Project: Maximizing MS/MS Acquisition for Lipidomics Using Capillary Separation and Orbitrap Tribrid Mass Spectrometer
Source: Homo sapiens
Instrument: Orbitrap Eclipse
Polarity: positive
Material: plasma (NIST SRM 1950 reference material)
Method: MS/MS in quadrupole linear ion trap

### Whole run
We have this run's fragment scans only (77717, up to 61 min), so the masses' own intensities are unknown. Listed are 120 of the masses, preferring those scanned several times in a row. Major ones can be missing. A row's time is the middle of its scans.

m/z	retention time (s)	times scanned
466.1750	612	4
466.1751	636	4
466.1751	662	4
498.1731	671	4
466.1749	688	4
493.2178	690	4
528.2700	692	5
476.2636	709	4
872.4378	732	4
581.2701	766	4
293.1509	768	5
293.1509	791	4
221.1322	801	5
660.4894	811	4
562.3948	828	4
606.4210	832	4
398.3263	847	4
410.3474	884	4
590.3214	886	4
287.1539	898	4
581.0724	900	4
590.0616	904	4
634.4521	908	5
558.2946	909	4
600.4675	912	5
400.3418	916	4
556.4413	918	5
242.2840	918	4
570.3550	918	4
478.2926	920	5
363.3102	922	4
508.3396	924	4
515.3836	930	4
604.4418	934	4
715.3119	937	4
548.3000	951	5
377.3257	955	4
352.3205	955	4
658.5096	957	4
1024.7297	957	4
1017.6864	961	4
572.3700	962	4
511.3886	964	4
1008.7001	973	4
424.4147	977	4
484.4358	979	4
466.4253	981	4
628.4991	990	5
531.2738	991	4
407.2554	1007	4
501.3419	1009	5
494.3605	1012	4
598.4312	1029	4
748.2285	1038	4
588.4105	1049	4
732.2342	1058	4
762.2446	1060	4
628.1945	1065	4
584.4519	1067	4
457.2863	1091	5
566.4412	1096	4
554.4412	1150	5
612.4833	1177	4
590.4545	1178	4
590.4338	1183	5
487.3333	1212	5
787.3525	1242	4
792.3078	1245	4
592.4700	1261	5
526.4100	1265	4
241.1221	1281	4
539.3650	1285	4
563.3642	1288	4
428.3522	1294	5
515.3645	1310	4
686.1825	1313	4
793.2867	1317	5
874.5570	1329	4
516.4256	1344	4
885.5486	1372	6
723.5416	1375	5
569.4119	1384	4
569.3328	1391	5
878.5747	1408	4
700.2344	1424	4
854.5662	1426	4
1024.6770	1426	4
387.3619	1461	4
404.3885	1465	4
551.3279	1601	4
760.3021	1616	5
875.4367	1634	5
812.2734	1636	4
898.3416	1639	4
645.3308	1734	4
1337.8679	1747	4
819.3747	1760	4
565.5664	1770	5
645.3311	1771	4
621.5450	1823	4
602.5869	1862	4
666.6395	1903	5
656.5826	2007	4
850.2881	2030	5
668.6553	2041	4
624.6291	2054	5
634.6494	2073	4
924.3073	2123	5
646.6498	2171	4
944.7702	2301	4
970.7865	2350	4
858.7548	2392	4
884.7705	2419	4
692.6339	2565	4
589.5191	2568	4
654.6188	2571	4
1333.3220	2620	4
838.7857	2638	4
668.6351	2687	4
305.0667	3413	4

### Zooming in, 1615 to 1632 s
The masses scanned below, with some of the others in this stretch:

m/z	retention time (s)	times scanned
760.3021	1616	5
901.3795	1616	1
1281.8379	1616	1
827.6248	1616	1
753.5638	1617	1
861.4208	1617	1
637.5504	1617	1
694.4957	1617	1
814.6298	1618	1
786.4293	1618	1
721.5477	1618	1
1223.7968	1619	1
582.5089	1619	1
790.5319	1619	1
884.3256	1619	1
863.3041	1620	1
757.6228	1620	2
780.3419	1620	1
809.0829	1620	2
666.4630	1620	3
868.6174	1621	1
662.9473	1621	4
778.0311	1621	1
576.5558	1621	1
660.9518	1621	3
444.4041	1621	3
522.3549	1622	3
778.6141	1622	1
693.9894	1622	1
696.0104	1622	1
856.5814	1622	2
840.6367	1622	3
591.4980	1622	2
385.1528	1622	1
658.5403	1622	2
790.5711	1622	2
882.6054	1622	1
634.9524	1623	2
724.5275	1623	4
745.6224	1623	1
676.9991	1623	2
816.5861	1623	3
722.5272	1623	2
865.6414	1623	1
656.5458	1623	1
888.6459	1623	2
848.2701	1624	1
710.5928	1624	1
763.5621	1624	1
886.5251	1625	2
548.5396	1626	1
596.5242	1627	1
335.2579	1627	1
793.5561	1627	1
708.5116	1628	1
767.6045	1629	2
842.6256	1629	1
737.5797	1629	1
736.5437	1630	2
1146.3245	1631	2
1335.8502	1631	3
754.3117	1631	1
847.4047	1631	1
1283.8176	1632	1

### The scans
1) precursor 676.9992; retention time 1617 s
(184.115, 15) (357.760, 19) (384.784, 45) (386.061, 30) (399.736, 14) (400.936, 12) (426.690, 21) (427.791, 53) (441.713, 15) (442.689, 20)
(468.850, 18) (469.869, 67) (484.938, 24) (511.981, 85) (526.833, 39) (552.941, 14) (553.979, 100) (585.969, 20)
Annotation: Likely inorganic or metal-containing ion.

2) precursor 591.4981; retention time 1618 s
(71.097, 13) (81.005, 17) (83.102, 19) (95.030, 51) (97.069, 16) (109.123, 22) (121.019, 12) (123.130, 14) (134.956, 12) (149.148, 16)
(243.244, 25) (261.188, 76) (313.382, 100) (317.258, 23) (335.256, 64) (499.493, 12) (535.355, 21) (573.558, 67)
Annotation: Best ion formula, uncertain: C37H67O5+. Some main peaks are unassigned, so the spectrum may be mixed.

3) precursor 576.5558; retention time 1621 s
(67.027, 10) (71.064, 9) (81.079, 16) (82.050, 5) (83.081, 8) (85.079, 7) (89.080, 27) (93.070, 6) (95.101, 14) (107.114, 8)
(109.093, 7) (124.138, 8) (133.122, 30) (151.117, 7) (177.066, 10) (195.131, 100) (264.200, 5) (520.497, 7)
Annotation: No confident formula. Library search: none.

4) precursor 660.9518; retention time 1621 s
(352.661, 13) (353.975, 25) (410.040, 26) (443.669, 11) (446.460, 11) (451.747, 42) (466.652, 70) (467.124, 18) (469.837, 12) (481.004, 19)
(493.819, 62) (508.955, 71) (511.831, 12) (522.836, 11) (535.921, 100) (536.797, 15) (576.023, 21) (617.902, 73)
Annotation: Likely inorganic or metal-containing ion.

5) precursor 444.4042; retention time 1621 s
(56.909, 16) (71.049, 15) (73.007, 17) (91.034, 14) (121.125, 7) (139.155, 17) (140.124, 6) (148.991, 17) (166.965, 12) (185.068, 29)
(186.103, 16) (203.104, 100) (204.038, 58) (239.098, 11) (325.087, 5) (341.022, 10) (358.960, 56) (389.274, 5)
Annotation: Best ion formula, uncertain: C26H54NO4+. This scan alone may not settle the call. Some main peaks are unassigned, so the spectrum may be mixed.

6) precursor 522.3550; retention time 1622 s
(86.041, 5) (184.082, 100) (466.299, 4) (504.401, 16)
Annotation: Ion formula C26H53NO7P+; adduct and structure open. This scan alone may not settle the call.

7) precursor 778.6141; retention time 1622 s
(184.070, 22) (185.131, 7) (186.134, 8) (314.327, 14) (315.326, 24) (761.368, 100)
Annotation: Best ion formula, uncertain: C42H86N2O8P+. The selected precursor is its M+1 isotope peak.

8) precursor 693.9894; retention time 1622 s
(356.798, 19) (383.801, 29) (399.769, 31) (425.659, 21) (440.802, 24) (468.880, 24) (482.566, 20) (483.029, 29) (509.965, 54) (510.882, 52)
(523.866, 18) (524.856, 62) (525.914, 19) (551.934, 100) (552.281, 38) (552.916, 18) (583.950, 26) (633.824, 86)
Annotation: Likely inorganic or metal-containing ion.

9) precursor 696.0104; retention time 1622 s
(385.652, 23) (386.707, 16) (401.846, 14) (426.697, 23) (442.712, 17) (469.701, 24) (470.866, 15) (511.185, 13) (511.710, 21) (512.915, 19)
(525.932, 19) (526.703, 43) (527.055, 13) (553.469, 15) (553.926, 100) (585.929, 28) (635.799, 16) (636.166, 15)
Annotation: Likely inorganic or metal-containing ion.

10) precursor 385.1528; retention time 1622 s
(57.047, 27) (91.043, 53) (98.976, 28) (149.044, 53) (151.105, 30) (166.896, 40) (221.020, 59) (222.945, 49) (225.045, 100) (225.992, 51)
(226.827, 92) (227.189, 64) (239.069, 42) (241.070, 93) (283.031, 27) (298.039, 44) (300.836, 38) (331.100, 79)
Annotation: No confident formula. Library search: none.

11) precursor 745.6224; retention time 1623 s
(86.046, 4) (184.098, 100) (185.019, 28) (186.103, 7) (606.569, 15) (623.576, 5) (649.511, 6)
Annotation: Best ion formula, uncertain: C42H86N2O6P+. This scan alone may not settle the call.
Peaks:
  184.098 C12H12N2+•

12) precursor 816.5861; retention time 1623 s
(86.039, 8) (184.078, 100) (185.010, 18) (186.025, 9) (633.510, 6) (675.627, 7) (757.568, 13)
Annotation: Best ion formula, uncertain: C46H84NNaO7P+. This scan alone may not settle the call.

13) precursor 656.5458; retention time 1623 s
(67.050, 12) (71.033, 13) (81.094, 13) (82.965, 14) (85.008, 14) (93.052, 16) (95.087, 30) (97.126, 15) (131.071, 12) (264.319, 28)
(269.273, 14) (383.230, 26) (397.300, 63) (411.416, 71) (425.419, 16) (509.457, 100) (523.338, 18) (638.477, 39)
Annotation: Best ion formula, uncertain: C38H74NO7+.

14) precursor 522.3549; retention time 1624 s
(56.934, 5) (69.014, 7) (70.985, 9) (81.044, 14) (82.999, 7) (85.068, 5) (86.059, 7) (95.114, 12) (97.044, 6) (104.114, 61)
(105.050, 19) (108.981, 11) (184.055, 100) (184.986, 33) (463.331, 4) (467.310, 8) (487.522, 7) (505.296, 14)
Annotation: Ion formula C26H53NO7P+; adduct and structure open. This scan alone may not settle the call. Some main peaks are unassigned, so the spectrum may be mixed.

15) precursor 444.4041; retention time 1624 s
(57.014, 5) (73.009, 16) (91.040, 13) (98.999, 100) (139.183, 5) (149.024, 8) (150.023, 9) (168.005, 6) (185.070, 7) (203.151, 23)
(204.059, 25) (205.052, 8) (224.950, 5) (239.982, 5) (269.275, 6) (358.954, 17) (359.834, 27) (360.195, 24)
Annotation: Ion formula C26H54NO4+; adduct and structure open. This scan alone may not settle the call. Some main peaks are unassigned, so the spectrum may be mixed.

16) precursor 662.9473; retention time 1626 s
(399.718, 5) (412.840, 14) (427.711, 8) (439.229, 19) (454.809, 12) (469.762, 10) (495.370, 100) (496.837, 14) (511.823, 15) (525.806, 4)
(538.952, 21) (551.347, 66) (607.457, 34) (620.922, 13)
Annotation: Likely inorganic or metal-containing ion.

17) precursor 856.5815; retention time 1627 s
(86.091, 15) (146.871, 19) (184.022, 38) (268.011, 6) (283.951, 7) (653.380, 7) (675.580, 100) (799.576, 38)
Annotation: Best ion formula, uncertain: C48H84NNaO8P+. Another ion of the same compound would help confirm this.

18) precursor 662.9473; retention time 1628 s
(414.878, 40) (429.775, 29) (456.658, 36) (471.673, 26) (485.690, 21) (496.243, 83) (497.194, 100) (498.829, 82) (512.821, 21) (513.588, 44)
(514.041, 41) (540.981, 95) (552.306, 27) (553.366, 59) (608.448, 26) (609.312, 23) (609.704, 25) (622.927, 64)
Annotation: Likely inorganic or metal-containing ion. This scan alone may not settle the call.

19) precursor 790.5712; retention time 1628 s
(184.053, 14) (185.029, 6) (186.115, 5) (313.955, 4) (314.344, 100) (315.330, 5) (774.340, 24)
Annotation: Ion formula C44H82NNaO7P+; adduct and structure open. Another ion of the same compound would help confirm this.

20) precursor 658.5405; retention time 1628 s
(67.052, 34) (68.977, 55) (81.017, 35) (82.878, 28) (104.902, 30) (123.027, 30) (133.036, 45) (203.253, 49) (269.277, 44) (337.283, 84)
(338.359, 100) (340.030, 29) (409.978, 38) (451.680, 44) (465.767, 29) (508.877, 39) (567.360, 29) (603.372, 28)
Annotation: Best ion formula, uncertain: C41H72NO5+. Some main peaks are unassigned, so the spectrum may be mixed.

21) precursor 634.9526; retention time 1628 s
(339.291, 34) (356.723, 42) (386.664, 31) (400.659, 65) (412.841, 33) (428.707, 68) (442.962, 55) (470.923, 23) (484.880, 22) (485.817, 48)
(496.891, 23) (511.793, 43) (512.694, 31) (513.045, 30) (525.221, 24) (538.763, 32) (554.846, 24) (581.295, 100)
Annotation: Likely inorganic or metal-containing ion.

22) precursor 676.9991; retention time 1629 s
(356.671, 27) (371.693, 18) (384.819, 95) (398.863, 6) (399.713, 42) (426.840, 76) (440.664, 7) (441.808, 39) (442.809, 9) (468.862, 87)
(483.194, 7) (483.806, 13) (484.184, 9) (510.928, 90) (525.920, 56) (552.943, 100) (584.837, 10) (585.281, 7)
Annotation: Likely inorganic or metal-containing ion.

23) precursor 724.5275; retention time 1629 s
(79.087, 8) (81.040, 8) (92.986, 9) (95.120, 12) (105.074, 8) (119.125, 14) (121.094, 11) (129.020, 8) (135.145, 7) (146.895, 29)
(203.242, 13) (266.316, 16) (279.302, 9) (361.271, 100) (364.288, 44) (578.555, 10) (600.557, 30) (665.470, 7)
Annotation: Best ion formula, uncertain: C41H75NO7P+.

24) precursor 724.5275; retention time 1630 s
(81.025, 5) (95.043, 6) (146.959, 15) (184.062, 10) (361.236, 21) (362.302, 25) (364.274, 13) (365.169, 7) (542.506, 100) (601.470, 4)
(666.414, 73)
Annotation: Best ion formula, uncertain: C41H75NO7P+. Class: Glycerophospholipids. This scan alone may not settle the call.
Peaks:
  361.236 C22H33O4+

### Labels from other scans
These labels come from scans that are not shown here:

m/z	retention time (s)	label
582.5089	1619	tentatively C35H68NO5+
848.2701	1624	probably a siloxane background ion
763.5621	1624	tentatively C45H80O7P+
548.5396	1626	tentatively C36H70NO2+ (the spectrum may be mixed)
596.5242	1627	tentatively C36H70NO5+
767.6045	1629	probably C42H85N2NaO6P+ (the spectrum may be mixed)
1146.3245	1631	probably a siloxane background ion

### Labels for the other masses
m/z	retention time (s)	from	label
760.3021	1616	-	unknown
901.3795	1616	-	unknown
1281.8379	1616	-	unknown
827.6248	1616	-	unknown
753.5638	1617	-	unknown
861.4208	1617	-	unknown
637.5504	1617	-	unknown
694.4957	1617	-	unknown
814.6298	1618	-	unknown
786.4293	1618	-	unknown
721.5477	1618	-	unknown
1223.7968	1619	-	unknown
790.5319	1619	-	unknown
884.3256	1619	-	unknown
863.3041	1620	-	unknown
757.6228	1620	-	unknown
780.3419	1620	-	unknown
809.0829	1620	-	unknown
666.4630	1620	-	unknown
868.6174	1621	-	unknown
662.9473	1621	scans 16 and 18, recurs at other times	probably an inorganic or metal-containing ion (perhaps background, or a peak's tail)
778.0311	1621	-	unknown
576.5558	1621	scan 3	unknown
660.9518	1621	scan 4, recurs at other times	probably an inorganic or metal-containing ion (perhaps background, or a peak's tail)
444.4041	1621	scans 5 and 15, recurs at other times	tentatively C26H54NO4+ (the spectrum may be mixed) (perhaps background, or a peak's tail)
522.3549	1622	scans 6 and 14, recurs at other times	probably C26H53NO7P+ (perhaps background, or a peak's tail)
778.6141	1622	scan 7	perhaps an isotope peak of C42H86N2O8P+
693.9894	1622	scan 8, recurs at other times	probably an inorganic or metal-containing ion (perhaps background, or a peak's tail)
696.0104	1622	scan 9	probably an inorganic or metal-containing ion
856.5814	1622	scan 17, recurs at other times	tentatively C48H84NNaO8P+ (perhaps background, or a peak's tail)
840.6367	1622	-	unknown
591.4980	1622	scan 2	tentatively C37H67O5+ (the spectrum may be mixed)
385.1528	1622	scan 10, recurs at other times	unknown (perhaps background, or a peak's tail)
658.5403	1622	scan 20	tentatively C41H72NO5+ (the spectrum may be mixed)
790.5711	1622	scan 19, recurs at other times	probably C44H82NNaO7P+ (perhaps background, or a peak's tail)
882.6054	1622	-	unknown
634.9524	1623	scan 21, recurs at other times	probably an inorganic or metal-containing ion (perhaps background, or a peak's tail)
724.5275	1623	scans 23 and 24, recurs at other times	tentatively C41H75NO7P+ (perhaps background, or a peak's tail)
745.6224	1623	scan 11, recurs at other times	tentatively C42H86N2O6P+ (perhaps background, or a peak's tail)
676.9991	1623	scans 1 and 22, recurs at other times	probably an inorganic or metal-containing ion (perhaps background, or a peak's tail)
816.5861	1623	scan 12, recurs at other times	tentatively C46H84NNaO7P+ (perhaps background, or a peak's tail)
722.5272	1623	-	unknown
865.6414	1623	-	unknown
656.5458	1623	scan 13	tentatively C38H74NO7+
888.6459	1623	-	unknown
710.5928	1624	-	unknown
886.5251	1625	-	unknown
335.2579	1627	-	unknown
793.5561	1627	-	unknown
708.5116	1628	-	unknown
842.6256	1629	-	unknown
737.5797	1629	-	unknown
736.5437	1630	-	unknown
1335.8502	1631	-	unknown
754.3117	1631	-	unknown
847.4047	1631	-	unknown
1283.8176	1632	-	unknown